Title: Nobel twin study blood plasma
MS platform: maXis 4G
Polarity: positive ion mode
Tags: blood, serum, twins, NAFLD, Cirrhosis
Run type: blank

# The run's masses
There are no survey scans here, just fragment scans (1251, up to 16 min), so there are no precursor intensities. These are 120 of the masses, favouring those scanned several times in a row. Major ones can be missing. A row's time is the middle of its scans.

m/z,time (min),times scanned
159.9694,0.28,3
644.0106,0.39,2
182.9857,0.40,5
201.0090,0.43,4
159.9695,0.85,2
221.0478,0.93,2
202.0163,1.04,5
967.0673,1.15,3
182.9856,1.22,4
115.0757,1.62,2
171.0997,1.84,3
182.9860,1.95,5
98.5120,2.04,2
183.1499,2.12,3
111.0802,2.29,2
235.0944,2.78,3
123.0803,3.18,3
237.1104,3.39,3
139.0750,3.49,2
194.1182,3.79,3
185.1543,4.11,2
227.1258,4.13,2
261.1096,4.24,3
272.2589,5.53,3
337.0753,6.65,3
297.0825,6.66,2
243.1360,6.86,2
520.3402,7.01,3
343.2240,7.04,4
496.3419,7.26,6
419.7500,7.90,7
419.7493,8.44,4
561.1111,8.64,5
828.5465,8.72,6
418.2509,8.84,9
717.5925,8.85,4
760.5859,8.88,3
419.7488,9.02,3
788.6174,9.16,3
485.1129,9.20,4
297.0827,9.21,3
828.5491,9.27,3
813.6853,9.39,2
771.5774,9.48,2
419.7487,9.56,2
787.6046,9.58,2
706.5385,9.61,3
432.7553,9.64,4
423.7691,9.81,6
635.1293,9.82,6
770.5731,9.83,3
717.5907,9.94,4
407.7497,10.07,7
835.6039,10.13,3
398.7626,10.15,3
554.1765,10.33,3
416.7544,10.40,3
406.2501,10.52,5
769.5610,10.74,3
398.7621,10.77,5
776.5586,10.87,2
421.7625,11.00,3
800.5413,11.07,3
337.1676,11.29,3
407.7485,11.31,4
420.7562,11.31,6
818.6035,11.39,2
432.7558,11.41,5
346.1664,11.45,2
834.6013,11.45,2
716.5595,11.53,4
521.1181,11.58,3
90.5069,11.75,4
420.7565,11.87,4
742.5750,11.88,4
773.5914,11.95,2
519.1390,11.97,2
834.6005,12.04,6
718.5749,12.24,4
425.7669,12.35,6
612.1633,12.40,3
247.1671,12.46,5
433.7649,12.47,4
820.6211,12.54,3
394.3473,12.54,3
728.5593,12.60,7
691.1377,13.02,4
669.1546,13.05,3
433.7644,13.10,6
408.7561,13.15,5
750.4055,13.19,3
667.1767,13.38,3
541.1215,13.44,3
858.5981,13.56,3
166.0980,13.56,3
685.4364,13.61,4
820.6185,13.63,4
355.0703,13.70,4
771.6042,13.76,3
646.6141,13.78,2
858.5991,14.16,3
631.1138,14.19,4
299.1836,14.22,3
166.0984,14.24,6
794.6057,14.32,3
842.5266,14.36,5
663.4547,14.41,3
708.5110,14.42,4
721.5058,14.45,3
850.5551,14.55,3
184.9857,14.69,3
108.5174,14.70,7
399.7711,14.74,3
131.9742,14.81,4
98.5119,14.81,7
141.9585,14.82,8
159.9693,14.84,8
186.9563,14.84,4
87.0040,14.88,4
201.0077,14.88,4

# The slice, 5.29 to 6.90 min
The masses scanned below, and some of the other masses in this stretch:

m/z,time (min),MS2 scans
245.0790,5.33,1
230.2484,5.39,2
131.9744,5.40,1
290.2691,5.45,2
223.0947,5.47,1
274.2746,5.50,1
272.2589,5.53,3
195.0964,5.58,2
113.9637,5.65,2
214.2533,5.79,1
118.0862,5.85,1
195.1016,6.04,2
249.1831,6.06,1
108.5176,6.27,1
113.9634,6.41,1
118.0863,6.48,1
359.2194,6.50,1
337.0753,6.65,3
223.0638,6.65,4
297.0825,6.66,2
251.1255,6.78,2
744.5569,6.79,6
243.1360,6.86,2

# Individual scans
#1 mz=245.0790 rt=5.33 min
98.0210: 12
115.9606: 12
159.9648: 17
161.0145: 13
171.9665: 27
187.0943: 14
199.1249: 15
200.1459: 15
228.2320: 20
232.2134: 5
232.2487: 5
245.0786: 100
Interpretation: Ion formula C12H14NaO4+; adduct and structure open. Another ion of the same compound would help confirm this. Some main peaks are unassigned, so the spectrum may be mixed.

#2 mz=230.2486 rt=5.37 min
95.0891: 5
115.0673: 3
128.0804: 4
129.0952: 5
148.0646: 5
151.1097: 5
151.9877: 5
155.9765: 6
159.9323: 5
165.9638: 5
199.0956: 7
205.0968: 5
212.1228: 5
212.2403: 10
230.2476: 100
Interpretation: Tentative composition C14H32NO+. This scan alone may not settle the call.

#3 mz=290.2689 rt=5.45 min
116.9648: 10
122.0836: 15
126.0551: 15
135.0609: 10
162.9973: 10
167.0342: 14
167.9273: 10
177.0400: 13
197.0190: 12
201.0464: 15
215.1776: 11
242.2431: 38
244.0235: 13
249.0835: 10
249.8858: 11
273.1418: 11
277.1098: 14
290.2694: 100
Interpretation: Tentative composition C16H36NO3+. This scan alone may not settle the call. Some main peaks are unassigned, so the spectrum may be mixed.

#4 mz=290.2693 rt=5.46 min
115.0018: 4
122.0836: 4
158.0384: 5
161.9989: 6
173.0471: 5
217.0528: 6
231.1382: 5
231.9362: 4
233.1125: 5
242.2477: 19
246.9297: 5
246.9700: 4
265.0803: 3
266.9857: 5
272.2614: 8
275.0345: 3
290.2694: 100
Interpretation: Tentative composition C16H36NO3+.

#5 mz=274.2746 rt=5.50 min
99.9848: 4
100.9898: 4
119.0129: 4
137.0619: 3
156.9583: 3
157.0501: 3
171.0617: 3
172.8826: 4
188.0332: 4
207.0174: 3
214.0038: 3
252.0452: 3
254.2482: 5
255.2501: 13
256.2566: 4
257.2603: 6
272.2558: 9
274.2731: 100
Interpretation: Tentative composition C16H36NO2+.

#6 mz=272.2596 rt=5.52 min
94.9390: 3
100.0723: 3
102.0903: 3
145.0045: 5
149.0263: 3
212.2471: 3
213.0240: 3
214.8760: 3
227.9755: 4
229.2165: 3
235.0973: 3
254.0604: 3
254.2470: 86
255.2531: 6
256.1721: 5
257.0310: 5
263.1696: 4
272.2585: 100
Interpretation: Ion C16H34NO2+, likely [M+H]+ of C16H33NO2; structure open. This scan alone may not settle the call. Estimated probability 0.77.
Annotated peaks: 272.2585 C16H34NO2+ precursor; 254.2470 C16H32NO+ (H2O lost)
Candidates for C16H33NO2 [M+H]+, with the chance of each: 3-dehydrohexadecasphinganine, CCCCCCCCCCCCCC(=O)C(N)CO: 0.13; something else: 0.87

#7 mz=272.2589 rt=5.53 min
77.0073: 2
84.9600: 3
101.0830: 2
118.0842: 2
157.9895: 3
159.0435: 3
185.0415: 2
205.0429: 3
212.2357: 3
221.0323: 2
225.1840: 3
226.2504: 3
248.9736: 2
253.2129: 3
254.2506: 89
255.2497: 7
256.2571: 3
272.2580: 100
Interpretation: Ion formula C16H34NO2+; adduct and structure open. This scan alone may not settle the call.

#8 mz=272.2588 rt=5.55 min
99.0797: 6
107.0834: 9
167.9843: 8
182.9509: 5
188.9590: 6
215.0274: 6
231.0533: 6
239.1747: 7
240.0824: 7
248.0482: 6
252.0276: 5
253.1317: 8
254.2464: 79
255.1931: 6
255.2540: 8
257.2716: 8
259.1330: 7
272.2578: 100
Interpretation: Ion formula C16H34NO2+; adduct and structure open. Estimated probability 0.97.
Annotated peaks: 272.2578 C16H34NO2+ precursor; 254.2464 C16H32NO+ (H2O lost); 99.0797 C6H11O+
Candidates for C16H33NO2 [M+H]+, with the chance of each: 3-dehydrohexadecasphinganine, CCCCCCCCCCCCCC(=O)C(N)CO: 0.17; 2-hydroxy-N-methylpentadecanamide, CCCCCCCCCCCCCC(O)C(=O)NC: 0.03; something else: 0.80

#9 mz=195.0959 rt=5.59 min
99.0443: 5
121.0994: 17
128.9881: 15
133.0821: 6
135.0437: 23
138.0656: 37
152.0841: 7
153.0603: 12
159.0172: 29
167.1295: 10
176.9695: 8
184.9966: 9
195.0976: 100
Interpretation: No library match. No formula scored well.

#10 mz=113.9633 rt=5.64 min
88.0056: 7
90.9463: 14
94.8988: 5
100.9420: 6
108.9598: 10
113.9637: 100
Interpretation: Likely inorganic or metal-containing ion. Estimated probability 0.65.

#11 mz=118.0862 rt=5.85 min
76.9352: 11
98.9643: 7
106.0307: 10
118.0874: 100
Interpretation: Ion formula C5H12NO2+; adduct and structure open.

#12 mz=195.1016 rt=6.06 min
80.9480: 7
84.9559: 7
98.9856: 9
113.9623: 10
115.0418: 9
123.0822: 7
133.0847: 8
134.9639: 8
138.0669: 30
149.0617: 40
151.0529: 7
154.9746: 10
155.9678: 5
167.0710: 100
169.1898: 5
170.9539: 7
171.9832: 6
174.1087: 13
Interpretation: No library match. No formula scored well. Precursor loses C2H4 to 167.0710.

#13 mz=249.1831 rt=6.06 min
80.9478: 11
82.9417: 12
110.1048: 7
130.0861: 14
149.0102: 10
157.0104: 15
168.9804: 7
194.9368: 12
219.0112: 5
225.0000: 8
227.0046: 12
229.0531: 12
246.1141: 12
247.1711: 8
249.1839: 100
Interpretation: Tentative composition C14H26NaO2+. Another ion of the same compound would help confirm this.

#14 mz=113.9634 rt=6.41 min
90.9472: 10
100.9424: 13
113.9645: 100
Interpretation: Probably not a sample metabolite as such: iron adduct ion, FeC2H4NO+. This scan alone may not settle the call. Estimated probability 0.94.

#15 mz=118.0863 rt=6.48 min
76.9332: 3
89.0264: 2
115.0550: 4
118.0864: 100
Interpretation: Ion formula C5H12NO2+; adduct and structure open.

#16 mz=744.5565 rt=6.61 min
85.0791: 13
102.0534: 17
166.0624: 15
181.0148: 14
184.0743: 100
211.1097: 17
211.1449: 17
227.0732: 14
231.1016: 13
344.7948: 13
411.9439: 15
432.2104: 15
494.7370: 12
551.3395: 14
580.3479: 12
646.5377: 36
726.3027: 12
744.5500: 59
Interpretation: Precursor ion composition C41H79NO8P+; no structure assigned.
Annotated peaks: 744.5500 C41H79NO8P+ precursor; 231.1016 C14H15O3+; 211.1449 C9H24O3P+; 211.1097 C8H20O4P+; 166.0624 C5H13NO3P+

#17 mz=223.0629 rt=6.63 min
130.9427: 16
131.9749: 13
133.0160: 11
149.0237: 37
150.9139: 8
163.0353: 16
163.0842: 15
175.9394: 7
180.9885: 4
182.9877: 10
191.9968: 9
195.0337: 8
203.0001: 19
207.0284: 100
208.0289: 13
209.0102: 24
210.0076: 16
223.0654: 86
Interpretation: Probably not a sample metabolite as such: calcium adduct ion, CaC10H15O3+. This scan alone may not settle the call. Estimated probability 0.76.

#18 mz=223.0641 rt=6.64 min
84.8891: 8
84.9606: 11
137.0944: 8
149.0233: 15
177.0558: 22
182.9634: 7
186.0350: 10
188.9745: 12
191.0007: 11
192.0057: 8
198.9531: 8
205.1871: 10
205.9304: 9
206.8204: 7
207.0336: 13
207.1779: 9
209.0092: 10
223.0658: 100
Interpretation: Probably not a sample metabolite as such: calcium adduct ion, CaC10H15O3+. This scan alone may not settle the call. Estimated probability 0.78.

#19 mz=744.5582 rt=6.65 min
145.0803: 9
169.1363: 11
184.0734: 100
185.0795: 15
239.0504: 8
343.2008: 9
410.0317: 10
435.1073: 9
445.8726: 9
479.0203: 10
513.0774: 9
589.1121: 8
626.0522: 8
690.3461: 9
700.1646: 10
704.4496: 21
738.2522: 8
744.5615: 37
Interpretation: Tentative composition C41H79NO8P+. This scan alone may not settle the call. Estimated probability 0.78.

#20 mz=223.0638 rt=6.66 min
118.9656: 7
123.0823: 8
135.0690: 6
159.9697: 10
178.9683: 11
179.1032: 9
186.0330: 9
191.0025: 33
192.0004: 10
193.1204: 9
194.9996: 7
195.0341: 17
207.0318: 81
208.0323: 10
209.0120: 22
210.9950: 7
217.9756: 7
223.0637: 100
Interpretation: Probably not a sample metabolite as such: calcium adduct ion, CaC10H15O3+. This scan alone may not settle the call. Estimated probability 0.78.

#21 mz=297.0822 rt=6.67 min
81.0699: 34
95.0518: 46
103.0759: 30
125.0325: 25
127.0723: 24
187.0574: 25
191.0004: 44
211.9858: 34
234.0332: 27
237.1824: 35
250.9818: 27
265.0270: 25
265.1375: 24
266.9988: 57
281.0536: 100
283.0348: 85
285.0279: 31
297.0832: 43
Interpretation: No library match. No formula scored well.

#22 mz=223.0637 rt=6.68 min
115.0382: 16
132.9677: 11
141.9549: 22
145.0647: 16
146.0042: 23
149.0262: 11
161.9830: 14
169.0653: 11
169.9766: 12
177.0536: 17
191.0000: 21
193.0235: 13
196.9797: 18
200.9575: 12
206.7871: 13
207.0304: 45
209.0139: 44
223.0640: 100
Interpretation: Probably not a sample metabolite as such: calcium adduct ion, CaC10H15O3+. This scan alone may not settle the call. Estimated probability 0.78.

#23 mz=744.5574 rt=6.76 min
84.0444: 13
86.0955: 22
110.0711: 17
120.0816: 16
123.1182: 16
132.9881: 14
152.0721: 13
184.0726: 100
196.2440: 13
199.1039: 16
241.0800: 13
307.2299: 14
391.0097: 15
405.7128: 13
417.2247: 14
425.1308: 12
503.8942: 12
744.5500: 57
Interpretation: Ion formula C41H79NO8P+; adduct and structure open. This scan alone may not settle the call.

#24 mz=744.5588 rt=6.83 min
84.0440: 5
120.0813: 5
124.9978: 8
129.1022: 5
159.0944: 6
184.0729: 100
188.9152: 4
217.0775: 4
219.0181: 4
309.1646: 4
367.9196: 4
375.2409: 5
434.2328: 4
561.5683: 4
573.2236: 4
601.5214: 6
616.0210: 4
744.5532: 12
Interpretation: Tentative composition C41H79NO8P+.
Annotated peaks: 744.5532 C41H79NO8P+ precursor; 601.5214 C39H69O4+; 120.0813 C8H10N+; 84.0440 C4H6NO+

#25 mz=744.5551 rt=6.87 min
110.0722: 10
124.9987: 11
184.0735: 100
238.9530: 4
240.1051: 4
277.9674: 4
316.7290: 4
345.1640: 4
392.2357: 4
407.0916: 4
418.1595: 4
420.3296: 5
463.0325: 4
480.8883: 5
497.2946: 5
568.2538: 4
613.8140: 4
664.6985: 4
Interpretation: Ion formula C41H79NO8P+; adduct and structure open. Estimated probability 0.92. Class: Glycerophospholipids.

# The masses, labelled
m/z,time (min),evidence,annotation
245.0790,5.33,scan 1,probably C12H14NaO4+ (the spectrum may be mixed)
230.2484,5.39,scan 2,tentatively C14H32NO+
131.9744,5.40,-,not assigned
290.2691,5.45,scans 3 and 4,tentatively C16H36NO3+ (the spectrum may be mixed)
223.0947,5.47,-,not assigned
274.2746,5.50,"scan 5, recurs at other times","tentatively C16H36NO2+ (perhaps background, or a peak's tail)"
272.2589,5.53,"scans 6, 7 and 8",probably C16H33NO2 [M+H]+
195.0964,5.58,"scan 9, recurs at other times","not assigned (perhaps background, or a peak's tail)"
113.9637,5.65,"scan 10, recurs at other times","probably an inorganic or metal-containing ion (perhaps background, or a peak's tail)"
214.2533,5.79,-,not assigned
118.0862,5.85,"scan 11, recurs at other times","probably C5H12NO2+ (perhaps background, or a peak's tail)"
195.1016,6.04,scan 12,not assigned
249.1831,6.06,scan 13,tentatively C14H26NaO2+
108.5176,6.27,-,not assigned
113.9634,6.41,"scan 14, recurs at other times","probably an iron adduct ion (perhaps background, or a peak's tail)"
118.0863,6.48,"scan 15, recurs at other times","probably C5H12NO2+ (perhaps background, or a peak's tail)"
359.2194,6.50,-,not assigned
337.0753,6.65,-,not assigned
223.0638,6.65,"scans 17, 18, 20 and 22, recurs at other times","probably a calcium adduct ion (perhaps background, or a peak's tail)"
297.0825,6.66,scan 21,not assigned
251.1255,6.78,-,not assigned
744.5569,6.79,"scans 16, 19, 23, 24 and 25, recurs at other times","C41H79NO8P+ (perhaps background, or a peak's tail)"
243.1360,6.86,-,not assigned